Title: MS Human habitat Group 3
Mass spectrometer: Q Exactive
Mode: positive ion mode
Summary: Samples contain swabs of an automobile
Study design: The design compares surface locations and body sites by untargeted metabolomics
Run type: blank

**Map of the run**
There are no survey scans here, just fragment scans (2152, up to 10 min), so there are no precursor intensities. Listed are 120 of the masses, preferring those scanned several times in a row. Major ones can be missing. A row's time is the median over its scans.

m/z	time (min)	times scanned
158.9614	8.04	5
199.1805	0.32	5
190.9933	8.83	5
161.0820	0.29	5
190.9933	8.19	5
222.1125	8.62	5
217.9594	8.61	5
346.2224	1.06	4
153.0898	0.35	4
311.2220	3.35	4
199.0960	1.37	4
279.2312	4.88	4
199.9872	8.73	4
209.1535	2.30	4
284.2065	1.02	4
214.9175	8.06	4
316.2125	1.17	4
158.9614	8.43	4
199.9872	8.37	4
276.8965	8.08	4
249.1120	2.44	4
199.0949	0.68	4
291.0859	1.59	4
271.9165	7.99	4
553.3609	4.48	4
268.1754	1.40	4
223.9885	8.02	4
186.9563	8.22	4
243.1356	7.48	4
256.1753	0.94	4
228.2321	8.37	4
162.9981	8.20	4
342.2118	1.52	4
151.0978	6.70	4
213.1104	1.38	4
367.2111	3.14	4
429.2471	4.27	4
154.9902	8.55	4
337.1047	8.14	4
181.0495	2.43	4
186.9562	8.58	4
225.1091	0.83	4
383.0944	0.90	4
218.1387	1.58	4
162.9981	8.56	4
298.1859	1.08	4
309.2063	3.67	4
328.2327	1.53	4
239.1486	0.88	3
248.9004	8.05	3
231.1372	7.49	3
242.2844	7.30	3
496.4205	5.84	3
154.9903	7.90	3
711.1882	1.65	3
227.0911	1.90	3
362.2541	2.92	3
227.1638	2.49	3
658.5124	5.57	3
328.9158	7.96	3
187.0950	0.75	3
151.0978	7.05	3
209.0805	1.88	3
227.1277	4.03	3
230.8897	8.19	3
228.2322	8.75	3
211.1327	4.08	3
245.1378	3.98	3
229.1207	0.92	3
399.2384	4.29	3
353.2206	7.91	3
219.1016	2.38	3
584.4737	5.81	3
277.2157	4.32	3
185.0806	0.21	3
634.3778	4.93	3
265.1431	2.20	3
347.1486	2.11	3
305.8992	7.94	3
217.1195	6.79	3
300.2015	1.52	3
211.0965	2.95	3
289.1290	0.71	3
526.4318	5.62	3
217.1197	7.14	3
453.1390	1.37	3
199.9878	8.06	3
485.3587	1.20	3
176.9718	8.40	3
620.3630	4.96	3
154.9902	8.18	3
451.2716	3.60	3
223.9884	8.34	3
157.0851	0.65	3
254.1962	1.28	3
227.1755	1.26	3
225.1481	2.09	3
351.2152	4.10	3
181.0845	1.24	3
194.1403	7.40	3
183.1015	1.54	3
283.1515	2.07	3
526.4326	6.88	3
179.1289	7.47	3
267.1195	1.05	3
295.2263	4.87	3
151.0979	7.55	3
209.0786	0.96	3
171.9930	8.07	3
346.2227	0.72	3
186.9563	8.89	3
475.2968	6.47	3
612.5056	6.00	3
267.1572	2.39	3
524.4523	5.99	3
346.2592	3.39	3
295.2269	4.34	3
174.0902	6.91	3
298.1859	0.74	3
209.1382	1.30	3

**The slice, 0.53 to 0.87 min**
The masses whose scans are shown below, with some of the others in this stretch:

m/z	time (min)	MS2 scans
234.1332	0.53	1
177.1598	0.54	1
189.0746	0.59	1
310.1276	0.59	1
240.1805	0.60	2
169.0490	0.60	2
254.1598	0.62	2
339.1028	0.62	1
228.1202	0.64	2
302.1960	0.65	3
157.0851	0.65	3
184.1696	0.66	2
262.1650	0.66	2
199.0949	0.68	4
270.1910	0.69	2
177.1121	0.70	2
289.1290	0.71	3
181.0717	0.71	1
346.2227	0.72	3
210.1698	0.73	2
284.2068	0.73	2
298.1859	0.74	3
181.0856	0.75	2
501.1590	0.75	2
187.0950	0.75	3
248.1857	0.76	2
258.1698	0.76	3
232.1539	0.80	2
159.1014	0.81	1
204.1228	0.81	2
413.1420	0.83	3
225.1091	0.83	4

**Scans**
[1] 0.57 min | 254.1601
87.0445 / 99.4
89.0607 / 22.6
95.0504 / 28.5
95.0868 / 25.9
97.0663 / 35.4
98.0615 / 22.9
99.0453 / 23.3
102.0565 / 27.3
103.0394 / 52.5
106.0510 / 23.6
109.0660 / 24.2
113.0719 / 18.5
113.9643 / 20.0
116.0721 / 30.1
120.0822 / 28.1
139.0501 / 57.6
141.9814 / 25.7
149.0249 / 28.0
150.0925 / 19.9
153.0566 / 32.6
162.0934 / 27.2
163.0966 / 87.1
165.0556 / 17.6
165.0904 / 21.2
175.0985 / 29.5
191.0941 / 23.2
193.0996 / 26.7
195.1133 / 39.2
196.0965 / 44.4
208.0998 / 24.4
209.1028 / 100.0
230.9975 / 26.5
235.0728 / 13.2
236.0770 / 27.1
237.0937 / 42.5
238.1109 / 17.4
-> Neutral losses: C2H7N to 209.1028, C3H9NO2 to 163.0966. Composition C10H24NO6+; not identified further. A better scan would help confirm this.

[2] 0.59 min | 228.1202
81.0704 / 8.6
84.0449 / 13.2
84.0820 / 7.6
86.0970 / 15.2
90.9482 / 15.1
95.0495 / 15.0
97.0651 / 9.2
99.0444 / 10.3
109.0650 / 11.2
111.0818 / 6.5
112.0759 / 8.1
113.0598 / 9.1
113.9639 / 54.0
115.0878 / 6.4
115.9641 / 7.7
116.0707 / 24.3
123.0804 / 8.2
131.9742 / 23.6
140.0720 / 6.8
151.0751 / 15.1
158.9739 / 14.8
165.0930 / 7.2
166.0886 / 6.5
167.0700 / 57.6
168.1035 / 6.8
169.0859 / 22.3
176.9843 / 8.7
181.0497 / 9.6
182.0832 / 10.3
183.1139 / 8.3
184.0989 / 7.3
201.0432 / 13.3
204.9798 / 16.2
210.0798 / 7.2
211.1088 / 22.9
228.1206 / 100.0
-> Composition C9H19NNaO4+; not identified further. Another ion of the same compound would help confirm this.

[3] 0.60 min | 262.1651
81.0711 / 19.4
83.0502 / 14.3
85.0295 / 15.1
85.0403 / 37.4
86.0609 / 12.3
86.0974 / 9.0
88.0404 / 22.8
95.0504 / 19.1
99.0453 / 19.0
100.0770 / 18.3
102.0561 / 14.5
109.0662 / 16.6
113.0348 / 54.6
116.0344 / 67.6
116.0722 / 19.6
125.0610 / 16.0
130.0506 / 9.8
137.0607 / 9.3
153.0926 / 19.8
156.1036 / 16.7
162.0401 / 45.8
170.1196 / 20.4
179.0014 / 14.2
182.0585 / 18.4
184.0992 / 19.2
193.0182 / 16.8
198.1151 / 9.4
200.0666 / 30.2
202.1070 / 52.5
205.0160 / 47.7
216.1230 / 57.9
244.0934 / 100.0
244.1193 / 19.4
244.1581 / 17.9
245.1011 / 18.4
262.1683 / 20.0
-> Neutral losses: C2H6O to 216.1230. Best ion formula, uncertain: C12H24NO5+. A better scan would help confirm this.

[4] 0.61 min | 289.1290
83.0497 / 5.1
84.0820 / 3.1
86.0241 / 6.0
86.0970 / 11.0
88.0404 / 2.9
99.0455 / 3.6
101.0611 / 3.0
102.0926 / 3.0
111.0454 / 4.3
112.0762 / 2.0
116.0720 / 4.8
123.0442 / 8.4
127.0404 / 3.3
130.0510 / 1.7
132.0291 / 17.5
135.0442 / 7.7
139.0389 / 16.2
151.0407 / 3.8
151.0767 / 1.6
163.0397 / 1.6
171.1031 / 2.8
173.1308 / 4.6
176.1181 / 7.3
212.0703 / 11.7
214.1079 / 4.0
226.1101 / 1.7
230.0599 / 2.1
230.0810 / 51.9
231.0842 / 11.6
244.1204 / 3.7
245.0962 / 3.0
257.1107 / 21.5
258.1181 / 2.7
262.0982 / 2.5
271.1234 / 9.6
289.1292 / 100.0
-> Fragment formulas: 230.0810 C13H12NO3+, 212.0703 C13H10NO2+, 139.0389 C7H7O3+. Likely formula C14H16N4O3 ([M+H]+, ion C14H17N4O3+). Confidence 0.71.

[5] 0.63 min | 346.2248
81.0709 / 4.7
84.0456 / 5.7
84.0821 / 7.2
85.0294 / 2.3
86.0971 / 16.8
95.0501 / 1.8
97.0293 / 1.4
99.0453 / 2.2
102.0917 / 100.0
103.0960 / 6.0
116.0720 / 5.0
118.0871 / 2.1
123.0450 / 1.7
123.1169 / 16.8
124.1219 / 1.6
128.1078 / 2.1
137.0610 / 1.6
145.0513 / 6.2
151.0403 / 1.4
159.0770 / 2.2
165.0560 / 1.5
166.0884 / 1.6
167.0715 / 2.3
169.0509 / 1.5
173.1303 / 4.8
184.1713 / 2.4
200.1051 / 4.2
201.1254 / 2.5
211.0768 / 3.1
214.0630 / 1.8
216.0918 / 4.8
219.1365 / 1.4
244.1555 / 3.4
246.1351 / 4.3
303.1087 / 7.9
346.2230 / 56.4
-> Fragments with one fitting formula: 145.0513 C7H5N4+, 123.1169 C9H15+, 102.0917 C5H12NO+, 86.0971 C5H12N+. Commonly read as 86.0971 (leucine or isoleucine immonium), though other structures fit.

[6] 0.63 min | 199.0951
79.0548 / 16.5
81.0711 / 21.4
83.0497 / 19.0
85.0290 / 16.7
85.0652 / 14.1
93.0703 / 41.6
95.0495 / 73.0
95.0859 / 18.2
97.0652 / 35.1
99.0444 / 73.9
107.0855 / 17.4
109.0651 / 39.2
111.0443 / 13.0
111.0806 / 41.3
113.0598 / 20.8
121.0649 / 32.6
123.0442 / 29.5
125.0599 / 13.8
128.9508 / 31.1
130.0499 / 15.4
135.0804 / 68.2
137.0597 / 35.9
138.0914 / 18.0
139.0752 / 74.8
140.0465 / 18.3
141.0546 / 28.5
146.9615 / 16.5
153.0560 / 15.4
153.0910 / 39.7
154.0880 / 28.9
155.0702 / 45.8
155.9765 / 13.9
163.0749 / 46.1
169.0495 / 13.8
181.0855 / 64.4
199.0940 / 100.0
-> Neutral losses: H2O to 181.0855, 2 H2O to 163.0749, C2H4O2 to 139.0752, CH2O2 + H2O to 135.0804. Fragments with one fitting formula: 135.0804 C9H11O+, 111.0806 C7H11O+, 99.0444 C5H7O2+, 95.0495 C6H7O+, 93.0703 C7H9+.

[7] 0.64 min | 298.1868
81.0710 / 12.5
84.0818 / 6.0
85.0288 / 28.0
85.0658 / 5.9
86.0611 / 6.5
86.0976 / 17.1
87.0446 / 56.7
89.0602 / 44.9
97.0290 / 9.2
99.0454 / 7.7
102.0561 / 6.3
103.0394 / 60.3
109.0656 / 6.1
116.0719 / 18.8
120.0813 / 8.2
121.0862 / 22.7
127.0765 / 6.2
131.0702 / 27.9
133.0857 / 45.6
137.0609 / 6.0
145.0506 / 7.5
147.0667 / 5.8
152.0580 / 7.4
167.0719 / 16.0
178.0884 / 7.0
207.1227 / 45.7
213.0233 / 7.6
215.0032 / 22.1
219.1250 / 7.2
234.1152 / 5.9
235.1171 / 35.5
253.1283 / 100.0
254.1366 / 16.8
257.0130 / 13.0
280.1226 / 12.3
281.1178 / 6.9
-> Peaks explained: 253.1283 C10H21O7+, 103.0394 C4H7O3+. Best ion formula, uncertain: C12H28NO7+. Confidence 0.59.

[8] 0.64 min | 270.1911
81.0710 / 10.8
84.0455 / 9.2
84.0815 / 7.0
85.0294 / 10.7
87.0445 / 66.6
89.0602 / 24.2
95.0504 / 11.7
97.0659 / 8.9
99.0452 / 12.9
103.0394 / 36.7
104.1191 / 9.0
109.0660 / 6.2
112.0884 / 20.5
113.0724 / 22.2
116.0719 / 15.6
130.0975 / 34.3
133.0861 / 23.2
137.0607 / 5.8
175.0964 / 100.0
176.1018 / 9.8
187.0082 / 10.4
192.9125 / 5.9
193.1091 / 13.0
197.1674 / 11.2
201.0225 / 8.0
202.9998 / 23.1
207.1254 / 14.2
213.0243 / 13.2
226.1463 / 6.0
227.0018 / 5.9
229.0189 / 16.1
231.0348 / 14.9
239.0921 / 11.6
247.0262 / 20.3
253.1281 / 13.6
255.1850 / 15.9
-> Likely formula C11H24O6 ([M+NH4]+, ion C11H28NO6+). A better scan would help confirm this. Confidence 0.74.

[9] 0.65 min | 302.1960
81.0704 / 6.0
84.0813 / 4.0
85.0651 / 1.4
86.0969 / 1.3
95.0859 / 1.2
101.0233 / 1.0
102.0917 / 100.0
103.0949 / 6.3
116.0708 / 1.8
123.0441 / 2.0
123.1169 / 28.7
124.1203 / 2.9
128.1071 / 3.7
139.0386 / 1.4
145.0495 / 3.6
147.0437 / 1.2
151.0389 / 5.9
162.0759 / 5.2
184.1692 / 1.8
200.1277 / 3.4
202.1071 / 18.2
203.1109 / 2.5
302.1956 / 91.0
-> Fragments: 202.1071 C9H16NO4+, 123.1169 C9H15+, 102.0917 C5H12NO+. Tentatively CC1(C)CC(OC(=O)CCC(=O)O)CC(C)(C)N1CCO or a related isomer (C15H27NO5, [M+H]+). Confidence 0.51.

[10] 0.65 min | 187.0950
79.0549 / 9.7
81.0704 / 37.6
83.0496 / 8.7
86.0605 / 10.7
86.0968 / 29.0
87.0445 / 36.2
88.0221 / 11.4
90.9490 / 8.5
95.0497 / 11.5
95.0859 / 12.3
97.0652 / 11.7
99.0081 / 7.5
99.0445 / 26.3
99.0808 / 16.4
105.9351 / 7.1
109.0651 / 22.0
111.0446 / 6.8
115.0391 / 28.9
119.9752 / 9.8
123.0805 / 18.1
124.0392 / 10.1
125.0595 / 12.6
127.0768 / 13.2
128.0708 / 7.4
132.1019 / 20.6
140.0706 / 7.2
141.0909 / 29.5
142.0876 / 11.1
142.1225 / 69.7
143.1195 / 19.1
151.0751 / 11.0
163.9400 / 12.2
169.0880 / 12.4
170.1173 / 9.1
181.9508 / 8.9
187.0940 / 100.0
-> Neutral losses: 2 H2O to 151.0751, CH2O2 to 141.0909. Fragments with one fitting formula: 123.0805 C8H11O+, 115.0391 C5H7O3+, 109.0651 C7H9O+, 99.0808 C6H11O+, 99.0445 C5H7O2+.

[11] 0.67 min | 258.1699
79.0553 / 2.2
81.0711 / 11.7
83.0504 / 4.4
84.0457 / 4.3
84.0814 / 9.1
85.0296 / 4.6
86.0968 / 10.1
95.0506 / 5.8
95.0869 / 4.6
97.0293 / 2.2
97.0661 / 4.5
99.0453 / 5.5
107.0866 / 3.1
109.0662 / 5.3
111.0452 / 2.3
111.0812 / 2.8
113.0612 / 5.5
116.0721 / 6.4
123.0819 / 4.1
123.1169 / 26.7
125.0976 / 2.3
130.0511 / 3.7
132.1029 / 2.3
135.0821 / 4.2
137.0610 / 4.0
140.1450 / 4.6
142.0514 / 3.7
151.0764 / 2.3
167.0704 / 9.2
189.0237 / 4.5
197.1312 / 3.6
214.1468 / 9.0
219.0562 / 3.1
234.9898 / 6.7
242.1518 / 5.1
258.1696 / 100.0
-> Assigned product ions: 123.1169 C9H15+, 86.0968 C5H12N+, 84.0814 C5H10N+. Best ion formula, uncertain: C13H24NO4+.

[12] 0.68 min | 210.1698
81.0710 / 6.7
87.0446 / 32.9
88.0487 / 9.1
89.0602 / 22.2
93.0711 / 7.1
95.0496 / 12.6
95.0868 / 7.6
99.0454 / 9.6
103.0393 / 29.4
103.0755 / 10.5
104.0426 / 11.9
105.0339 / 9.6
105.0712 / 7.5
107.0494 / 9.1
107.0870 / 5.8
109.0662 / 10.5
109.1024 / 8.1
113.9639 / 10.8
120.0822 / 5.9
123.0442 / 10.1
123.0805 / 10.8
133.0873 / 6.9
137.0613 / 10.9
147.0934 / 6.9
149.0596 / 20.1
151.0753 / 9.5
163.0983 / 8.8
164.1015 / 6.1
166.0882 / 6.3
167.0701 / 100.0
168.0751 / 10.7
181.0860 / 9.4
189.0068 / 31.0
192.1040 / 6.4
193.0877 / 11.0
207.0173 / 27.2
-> No confident match or formula.

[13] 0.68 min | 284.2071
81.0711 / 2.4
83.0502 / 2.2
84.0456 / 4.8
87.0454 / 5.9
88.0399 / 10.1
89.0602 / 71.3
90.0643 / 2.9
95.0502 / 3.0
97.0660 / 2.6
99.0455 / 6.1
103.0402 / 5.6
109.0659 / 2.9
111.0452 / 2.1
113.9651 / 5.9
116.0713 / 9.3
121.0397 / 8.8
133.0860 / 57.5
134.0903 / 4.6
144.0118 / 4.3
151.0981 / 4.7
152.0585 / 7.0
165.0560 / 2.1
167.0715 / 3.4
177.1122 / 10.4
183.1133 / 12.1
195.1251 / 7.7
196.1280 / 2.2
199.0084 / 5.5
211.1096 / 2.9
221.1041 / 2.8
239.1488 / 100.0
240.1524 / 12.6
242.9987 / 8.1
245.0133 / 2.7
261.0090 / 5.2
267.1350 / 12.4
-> Neutral losses: C2H7N to 239.1488. Likely formula C12H26O6 ([M+NH4]+, ion C12H30NO6+). A better scan would help confirm this. Confidence 0.71.

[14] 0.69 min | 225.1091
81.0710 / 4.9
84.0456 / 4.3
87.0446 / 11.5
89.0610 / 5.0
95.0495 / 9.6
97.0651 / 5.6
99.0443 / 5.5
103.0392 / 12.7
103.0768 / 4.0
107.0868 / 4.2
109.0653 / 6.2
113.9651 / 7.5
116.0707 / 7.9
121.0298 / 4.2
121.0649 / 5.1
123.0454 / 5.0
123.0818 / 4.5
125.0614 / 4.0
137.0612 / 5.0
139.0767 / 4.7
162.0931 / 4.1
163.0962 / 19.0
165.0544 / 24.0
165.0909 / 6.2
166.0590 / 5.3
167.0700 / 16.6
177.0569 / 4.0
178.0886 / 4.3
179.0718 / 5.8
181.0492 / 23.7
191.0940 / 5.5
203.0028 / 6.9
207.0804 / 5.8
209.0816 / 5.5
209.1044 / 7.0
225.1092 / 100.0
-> Assigned product ions: 165.0909 C10H13O2+, 163.0962 C7H15O4+, 109.0653 C7H9O+, 103.0392 C4H7O3+, 95.0495 C6H7O+, 87.0446 C4H7O2+. Likely formula C10H18O4 ([M+Na]+, ion C10H18NaO4+).

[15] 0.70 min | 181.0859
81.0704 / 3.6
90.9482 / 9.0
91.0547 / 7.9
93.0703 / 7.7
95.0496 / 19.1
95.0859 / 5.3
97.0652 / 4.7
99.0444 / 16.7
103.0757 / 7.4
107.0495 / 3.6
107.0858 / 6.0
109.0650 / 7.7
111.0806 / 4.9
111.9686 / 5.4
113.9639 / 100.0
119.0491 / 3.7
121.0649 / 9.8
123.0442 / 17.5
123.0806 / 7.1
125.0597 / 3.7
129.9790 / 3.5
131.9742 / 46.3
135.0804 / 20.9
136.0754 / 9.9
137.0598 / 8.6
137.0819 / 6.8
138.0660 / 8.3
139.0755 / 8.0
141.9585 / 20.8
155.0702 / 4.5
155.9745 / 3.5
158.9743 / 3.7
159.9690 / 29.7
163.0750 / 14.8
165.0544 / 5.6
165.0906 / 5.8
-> Neutral losses: H2O to 163.0750, CH2O2 to 135.0804. Fragment formulas: 135.0804 C9H11O+, 123.0442 C7H7O2+, 95.0496 C6H7O+. Best ion formula, uncertain: C10H13O3+.

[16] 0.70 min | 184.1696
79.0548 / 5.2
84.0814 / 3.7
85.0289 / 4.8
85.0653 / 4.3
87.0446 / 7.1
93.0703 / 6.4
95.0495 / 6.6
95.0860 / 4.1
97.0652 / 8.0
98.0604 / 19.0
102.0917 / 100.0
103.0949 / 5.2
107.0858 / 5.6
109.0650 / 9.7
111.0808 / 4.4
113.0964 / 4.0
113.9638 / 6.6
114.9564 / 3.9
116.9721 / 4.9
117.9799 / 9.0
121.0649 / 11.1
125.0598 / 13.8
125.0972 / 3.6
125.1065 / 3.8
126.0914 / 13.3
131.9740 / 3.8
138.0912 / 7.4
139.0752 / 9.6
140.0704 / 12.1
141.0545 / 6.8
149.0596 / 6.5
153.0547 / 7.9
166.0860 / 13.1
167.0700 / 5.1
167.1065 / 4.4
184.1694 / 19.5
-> Assigned product ions: 126.0914 C7H12NO+, 102.0917 C5H12NO+, 98.0604 C5H8NO+. Likely formula C11H21NO ([M+H]+, ion C11H22NO+). Confidence 0.73.

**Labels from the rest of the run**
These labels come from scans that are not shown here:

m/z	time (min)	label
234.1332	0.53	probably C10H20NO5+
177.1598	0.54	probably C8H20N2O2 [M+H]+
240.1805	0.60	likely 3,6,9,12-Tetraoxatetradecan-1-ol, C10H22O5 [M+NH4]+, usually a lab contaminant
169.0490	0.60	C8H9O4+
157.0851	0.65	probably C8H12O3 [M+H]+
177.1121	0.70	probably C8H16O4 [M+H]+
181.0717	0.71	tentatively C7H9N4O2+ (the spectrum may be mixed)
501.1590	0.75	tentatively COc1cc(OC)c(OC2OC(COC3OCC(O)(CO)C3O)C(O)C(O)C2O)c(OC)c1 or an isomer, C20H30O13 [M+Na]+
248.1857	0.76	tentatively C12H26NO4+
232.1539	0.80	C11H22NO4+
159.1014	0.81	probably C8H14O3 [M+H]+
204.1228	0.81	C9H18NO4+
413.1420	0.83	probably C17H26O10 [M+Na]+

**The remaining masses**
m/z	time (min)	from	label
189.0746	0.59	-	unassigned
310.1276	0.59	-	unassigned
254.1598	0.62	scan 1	probably C10H24NO6+
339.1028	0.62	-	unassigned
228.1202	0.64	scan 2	probably C9H19NNaO4+
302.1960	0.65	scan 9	tentatively CC1(C)CC(OC(=O)CCC(=O)O)CC(C)(C)N1CCO or an isomer, C15H27NO5 [M+H]+, usually a lab contaminant
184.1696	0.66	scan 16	probably C11H21NO [M+H]+
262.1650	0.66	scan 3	tentatively C12H24NO5+
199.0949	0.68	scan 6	unassigned
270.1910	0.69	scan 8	probably C11H24O6 [M+NH4]+
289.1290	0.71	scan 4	probably C14H16N4O3 [M+H]+
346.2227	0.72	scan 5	unassigned
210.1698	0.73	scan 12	unassigned
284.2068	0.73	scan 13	probably C12H26O6 [M+NH4]+
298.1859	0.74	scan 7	tentatively C12H28NO7+
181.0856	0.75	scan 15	tentatively C10H13O3+
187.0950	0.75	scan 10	unassigned
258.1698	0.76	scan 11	tentatively C13H24NO4+
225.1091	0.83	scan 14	probably C10H18O4 [M+Na]+